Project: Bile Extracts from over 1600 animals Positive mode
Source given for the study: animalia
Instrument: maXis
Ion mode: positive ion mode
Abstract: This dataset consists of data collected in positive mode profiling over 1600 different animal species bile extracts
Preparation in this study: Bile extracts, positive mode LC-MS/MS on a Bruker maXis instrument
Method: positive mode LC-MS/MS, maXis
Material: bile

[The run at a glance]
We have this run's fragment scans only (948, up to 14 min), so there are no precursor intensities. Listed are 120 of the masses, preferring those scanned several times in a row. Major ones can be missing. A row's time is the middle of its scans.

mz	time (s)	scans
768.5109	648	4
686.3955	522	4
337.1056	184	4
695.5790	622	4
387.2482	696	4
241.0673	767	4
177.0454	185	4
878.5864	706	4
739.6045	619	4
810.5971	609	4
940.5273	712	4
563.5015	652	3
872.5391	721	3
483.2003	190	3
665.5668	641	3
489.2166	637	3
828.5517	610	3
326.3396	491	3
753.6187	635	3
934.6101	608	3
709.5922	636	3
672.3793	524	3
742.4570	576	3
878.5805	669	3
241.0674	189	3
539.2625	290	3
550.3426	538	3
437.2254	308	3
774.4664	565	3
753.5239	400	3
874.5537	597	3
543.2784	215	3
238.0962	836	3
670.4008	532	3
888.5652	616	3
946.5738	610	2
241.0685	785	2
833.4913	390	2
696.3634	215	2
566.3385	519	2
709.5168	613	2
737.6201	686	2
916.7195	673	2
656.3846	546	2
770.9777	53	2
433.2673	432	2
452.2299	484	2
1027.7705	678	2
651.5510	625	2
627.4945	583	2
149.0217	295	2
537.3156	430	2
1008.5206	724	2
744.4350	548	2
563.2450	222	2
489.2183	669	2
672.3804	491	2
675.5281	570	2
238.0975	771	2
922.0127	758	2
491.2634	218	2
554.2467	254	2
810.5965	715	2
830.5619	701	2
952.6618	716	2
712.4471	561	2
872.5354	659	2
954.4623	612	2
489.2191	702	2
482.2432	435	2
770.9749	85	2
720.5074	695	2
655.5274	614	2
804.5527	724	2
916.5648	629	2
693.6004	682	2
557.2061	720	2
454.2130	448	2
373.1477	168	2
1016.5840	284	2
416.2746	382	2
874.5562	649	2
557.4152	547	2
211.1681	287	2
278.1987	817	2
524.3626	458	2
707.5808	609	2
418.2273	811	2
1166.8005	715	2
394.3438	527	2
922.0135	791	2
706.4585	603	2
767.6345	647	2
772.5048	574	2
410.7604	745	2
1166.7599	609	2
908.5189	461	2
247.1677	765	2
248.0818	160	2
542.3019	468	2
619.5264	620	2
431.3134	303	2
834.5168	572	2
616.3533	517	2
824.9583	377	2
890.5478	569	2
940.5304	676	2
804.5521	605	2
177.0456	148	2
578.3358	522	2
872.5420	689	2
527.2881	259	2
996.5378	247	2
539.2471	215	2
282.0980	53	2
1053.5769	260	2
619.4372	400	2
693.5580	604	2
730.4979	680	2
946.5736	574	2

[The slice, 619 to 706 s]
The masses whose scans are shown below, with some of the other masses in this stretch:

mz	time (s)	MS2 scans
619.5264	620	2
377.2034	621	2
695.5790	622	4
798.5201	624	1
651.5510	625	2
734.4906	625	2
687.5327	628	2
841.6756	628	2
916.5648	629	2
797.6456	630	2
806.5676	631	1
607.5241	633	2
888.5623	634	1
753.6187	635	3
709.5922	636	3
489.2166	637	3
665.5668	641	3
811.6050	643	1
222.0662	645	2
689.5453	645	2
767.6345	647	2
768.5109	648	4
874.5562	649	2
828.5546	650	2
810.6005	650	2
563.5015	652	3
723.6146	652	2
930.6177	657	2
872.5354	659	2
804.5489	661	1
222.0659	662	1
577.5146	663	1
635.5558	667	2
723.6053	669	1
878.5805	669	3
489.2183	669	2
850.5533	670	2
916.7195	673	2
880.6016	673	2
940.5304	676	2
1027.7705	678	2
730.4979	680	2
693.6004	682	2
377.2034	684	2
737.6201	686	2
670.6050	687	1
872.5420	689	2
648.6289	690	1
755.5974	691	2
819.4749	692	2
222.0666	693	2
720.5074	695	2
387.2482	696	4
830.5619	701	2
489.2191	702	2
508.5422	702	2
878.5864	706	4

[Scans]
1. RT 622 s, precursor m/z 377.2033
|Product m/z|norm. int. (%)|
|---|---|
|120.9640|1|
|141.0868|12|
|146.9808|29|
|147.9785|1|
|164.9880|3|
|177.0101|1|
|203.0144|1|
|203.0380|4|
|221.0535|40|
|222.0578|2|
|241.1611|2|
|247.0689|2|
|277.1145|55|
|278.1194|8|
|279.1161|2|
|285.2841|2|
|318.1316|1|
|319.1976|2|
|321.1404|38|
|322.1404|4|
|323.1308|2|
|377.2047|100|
Likely formula C16H35O6P ([M+Na]+, ion C16H35NaO6P+). Likely class: Organic phosphoric acids and derivatives.
Peak formulas, by exact mass: 141.0868: C6H14NaO2+ | 146.9808: C2H5NaO4P+ | 221.0535: C6H15NaO5P+ | 277.1145: C10H23NaO5P+ | 321.1404: C12H27NaO6P+ | 377.2047: C16H35NaO6P+ precursor
Candidates for C16H35O6P [M+Na]+, with the chance of each: CCCCOCCOP(=O)(OCCCC)OCCOCCCC (in silico): 0.22 | none of these: 0.78

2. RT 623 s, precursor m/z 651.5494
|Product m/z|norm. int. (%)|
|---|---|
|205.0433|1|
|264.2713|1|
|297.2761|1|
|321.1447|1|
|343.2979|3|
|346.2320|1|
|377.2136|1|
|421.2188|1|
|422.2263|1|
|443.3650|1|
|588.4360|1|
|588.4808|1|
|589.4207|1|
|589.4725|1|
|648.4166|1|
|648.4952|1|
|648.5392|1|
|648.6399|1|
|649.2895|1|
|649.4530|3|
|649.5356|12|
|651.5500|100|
Best ion formula, uncertain: C40H75O6+. A better scan would help confirm this.

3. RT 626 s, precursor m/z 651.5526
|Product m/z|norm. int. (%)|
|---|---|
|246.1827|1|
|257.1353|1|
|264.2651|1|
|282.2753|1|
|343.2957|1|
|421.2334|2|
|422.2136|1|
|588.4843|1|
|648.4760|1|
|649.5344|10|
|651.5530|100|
Best ion formula, uncertain: C40H75O6+.

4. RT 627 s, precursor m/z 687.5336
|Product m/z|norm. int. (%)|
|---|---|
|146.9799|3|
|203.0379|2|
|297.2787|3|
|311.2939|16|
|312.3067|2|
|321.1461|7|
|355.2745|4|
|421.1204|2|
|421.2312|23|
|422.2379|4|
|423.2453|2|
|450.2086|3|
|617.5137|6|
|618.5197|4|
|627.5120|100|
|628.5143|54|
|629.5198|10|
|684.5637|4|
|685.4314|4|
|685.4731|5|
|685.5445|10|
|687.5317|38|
Reads as inorganic or metal-containing ion.

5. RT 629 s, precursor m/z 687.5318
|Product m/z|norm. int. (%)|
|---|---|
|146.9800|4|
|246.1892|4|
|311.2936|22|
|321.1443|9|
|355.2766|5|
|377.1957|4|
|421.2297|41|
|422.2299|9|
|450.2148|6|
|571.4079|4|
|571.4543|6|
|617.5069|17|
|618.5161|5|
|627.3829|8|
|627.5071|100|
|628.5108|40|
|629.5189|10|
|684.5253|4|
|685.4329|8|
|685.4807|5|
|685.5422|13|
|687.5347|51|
Reads as inorganic or metal-containing ion.

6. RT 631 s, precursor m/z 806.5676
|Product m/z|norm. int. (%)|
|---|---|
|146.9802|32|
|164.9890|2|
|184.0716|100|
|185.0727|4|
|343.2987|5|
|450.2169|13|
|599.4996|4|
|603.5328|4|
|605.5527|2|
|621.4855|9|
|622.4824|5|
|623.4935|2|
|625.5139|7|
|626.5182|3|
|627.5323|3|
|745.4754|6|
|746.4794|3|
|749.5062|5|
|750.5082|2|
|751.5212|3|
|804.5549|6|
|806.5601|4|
Likely formula C46H80NO8P ([M+H]+, ion C46H81NO8P+). Likely class: Glycerophospholipids.
Peak formulas, by exact mass: 184.0716: C5H15NO4P+ | 343.2987: C24H39O+ | 621.4855: C41H65O4+ | 749.5062: C43H74O8P+

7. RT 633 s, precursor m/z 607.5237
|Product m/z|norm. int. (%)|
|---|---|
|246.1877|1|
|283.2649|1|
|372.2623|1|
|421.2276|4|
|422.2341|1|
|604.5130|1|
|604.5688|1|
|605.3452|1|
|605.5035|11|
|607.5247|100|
Reads as inorganic or metal-containing ion. A better scan would help confirm this.

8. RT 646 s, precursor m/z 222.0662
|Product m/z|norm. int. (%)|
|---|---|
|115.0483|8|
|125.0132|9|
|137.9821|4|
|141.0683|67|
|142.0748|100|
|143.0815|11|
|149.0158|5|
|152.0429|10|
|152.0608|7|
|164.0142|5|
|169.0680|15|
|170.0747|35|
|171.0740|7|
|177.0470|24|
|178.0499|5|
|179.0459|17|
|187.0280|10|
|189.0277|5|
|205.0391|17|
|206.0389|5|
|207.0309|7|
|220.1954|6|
Best ion formula, uncertain: C12H13ClNO+. A better scan would help confirm this.

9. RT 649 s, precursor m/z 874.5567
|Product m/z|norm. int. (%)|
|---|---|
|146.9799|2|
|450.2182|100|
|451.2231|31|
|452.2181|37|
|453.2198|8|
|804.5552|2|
Best ion formula, uncertain: C47H82NNaO10P+. Another ion of the same compound would help confirm this.

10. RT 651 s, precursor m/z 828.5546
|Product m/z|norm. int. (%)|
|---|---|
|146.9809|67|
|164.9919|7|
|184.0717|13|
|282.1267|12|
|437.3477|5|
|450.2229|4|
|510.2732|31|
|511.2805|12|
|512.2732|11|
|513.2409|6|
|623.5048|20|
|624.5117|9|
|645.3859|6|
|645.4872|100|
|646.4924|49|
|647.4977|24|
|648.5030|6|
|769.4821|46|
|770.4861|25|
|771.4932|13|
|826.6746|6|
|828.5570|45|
A weak lead: PC 40:9, C48H78NO8P, [M+H]+. The call may need more than this one scan.
Peak formulas, by exact mass: 184.0717: C5H15NO4P+ | 282.1267: C21H16N+ | 510.2732: C30H41NO4P+ | 512.2732: C26H43NO7P+ | 624.5117: C44H66NO+ | 645.3859: C37H58O7P+ | 645.4872: C46H63NO+• | 770.4861: C45H71O8P+• | 828.5570: C48H79NO8P+ precursor

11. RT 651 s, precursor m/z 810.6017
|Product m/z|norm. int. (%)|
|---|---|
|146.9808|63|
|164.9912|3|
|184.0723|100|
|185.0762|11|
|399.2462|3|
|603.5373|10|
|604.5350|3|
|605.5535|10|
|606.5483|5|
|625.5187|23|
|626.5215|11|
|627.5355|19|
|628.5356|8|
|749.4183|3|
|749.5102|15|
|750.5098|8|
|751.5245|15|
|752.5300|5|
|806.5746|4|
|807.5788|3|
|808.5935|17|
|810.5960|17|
Likely formula C46H84NO8P ([M+H]+, ion C46H85NO8P+). Likely class: Glycerophospholipids.
Peak formulas, by exact mass: 184.0723: C5H15NO4P+ | 625.5187: C44H67NO+• | 628.5356: C37H75NO4P+ | 751.5245: C43H76O8P+

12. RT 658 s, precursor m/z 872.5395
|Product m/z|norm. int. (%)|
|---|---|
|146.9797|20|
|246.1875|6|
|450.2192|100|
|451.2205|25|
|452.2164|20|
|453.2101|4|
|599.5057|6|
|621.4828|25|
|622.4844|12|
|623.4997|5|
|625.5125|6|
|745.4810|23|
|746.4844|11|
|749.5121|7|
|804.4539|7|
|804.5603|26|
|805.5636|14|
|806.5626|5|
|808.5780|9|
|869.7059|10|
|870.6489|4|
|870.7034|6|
Best ion formula, uncertain: C47H80NNaO10P+. Another ion of the same compound would help confirm this.
Peak formulas, by exact mass: 146.9797: C3HNO6+•

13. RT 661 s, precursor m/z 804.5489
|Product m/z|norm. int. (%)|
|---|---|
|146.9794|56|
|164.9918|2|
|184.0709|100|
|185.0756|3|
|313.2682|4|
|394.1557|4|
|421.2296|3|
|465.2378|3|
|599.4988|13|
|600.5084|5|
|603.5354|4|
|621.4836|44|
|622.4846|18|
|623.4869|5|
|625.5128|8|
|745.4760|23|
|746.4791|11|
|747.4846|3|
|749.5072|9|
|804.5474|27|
Composition C44H80NNaO8P+; not identified further. Likely class: Glycerophospholipids.
Peak formulas, by exact mass: 745.4760: C41H71NaO8P+ | 804.5474: C44H80NNaO8P+ precursor

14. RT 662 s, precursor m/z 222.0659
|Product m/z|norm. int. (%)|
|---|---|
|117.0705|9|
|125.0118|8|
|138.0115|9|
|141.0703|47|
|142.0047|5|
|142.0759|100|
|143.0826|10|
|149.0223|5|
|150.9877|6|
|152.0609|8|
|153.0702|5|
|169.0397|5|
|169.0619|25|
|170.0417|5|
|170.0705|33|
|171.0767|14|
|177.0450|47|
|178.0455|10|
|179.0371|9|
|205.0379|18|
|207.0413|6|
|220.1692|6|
Best ion formula, uncertain: C12H13ClNO+. A better scan would help confirm this.
Peak formulas, by exact mass: 142.0047: C6H5ClNO+ | 142.0759: C11H10+• | 169.0397: C9H10ClO+ | 170.0705: C12H10O+• | 177.0450: C11H10Cl+

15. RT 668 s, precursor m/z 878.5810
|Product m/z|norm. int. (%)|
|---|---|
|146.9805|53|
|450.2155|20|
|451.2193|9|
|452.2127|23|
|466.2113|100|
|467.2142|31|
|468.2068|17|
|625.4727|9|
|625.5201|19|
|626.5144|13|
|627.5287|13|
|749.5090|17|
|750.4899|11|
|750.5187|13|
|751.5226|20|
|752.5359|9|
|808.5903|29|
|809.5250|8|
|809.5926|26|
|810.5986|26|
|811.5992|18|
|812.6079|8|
Best ion formula, uncertain: C47H86NNaO10P+. Another ion of the same compound would help confirm this.
Peak formulas, by exact mass: 146.9805: C2H5NaO4P+ | 811.5992: C46H86NO8P+•

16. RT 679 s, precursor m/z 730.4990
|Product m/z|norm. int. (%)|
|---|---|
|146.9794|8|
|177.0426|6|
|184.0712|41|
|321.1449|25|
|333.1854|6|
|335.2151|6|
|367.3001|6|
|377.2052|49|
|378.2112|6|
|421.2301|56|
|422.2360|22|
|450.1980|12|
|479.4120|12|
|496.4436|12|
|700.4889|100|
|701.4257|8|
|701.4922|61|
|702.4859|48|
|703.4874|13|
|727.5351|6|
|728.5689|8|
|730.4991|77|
A weak lead: PS 33:1, C39H74NO10P, [M+H-H2O]+.
Peak formulas, by exact mass: 184.0712: C5H15NO4P+ | 377.2052: C18H34O6P+ | 421.2301: C20H38O7P+ | 450.1980: C20H35O9P+• | 700.4889: C38H71NO8P+ | 701.4922: C38H72NO8P+• | 730.4991: C39H73NO9P+ precursor

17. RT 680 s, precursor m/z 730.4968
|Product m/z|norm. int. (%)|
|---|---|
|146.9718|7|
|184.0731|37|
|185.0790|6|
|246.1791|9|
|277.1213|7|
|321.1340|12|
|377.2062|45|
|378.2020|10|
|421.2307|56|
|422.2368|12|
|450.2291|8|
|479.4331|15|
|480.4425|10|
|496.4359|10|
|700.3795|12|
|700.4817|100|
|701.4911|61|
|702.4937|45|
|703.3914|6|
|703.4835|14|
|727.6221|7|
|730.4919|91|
Losses from the precursor: HCN to 703.4835, CH2O to 700.4817.

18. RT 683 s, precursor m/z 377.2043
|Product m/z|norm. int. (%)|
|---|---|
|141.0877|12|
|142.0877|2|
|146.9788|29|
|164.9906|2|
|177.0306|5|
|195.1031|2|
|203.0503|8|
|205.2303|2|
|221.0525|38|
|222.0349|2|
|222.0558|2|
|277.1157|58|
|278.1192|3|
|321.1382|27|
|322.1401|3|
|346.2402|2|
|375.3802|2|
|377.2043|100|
Likely formula C16H35O6P ([M+Na]+, ion C16H35NaO6P+). Likely class: Organic phosphoric acids and derivatives.
Peak formulas, by exact mass: 141.0877: C6H14NaO2+ | 221.0525: C6H15NaO5P+ | 277.1157: C10H23NaO5P+ | 377.2043: C16H35NaO6P+ precursor
Candidates for C16H35O6P [M+Na]+, with the chance of each: CCCCOCCOP(=O)(OCCCC)OCCOCCCC (in silico): 0.22 | none of these: 0.78

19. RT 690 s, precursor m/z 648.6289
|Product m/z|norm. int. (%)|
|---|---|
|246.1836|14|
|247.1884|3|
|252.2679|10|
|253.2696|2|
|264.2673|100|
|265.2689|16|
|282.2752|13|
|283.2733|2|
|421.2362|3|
Level 3: Cer 18:1;O2/24:1 | C42H81NO3 | [M+H]+.
Peak formulas, by exact mass: 246.1836: C16H24NO+ | 252.2679: C17H34N+ | 264.2673: C18H34N+

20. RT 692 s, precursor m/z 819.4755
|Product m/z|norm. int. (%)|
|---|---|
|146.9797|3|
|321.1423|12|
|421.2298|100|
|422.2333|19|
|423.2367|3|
Composition C36H78NaO14P2+; not identified further. Likely class: Organic phosphoric acids and derivatives.

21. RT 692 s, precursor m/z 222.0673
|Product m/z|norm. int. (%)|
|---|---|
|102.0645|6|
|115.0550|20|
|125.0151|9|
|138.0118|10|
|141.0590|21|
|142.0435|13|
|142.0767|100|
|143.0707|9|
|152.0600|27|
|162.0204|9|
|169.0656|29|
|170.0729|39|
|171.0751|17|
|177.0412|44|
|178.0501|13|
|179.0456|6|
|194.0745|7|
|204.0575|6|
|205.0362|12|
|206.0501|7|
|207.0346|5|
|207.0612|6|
Best ion formula, uncertain: C12H13ClNO+.

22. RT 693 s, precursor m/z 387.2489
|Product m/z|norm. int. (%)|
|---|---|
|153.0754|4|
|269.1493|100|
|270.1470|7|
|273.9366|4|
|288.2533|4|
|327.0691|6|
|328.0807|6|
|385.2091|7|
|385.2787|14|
Unknown.

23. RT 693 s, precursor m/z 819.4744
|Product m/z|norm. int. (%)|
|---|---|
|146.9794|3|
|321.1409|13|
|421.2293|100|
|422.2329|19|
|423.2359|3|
Composition C36H78NaO14P2+; not identified further. Likely class: Organic phosphoric acids and derivatives.
Peak formulas, by exact mass: 321.1409: C12H27NaO6P+ | 421.2293: C18H39NaO7P+

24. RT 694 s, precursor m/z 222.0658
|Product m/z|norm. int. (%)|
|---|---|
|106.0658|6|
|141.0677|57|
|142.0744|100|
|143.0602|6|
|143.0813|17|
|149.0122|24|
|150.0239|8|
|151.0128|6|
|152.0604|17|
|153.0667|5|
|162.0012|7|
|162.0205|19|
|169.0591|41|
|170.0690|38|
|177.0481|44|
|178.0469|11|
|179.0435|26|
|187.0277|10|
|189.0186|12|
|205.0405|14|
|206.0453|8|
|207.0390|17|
Best ion formula, uncertain: C12H13ClNO+. A better scan would help confirm this. Some main peaks are unassigned, so the spectrum may be mixed.

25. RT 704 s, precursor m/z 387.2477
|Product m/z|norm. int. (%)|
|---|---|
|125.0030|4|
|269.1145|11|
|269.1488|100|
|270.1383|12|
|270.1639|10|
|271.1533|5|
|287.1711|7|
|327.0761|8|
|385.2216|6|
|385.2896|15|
Formula candidates: C19H35N2O6+ 0.08.

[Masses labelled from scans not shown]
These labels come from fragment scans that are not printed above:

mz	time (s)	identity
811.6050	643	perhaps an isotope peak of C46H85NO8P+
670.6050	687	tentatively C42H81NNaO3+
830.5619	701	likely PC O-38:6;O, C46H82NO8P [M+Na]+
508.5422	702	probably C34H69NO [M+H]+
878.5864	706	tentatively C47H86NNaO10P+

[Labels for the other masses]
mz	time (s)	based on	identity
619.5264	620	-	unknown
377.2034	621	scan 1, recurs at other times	probably C16H35O6P [M+Na]+ (perhaps background, or a peak's tail)
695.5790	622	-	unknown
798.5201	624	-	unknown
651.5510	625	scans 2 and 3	tentatively C40H75O6+
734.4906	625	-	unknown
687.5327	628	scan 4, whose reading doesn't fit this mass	unknown
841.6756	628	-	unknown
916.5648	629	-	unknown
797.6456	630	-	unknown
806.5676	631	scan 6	probably C46H80NO8P [M+H]+
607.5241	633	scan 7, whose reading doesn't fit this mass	unknown
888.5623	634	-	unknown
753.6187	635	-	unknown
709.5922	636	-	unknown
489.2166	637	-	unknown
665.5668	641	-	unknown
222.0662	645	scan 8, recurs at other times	tentatively C12H13ClNO+ (perhaps background, or a peak's tail)
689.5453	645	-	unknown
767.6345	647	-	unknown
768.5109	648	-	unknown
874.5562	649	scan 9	tentatively C47H82NNaO10P+
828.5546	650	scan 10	tentatively PC 40:9, C48H78NO8P [M+H]+
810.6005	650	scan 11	probably C46H84NO8P [M+H]+
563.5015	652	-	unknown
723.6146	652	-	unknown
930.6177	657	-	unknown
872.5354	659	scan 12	tentatively C47H80NNaO10P+
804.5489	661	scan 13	C44H80NNaO8P+
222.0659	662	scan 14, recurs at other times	tentatively C12H13ClNO+ (perhaps background, or a peak's tail)
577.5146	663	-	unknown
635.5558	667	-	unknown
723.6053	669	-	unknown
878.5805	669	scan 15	tentatively C47H86NNaO10P+
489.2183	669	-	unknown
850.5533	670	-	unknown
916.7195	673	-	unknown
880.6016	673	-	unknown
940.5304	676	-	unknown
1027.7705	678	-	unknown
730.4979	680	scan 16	tentatively PS 33:1, C39H74NO10P [M+H-H2O]+
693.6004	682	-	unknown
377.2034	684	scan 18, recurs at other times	probably C16H35O6P [M+Na]+ (perhaps background, or a peak's tail)
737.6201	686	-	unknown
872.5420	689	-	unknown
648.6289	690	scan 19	Cer 18:1;O2/24:1, C42H81NO3 [M+H]+
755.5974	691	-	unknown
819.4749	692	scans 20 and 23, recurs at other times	C36H78NaO14P2+ (perhaps background, or a peak's tail)
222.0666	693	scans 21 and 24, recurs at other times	tentatively C12H13ClNO+ (perhaps background, or a peak's tail)
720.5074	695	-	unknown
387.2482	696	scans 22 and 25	unknown
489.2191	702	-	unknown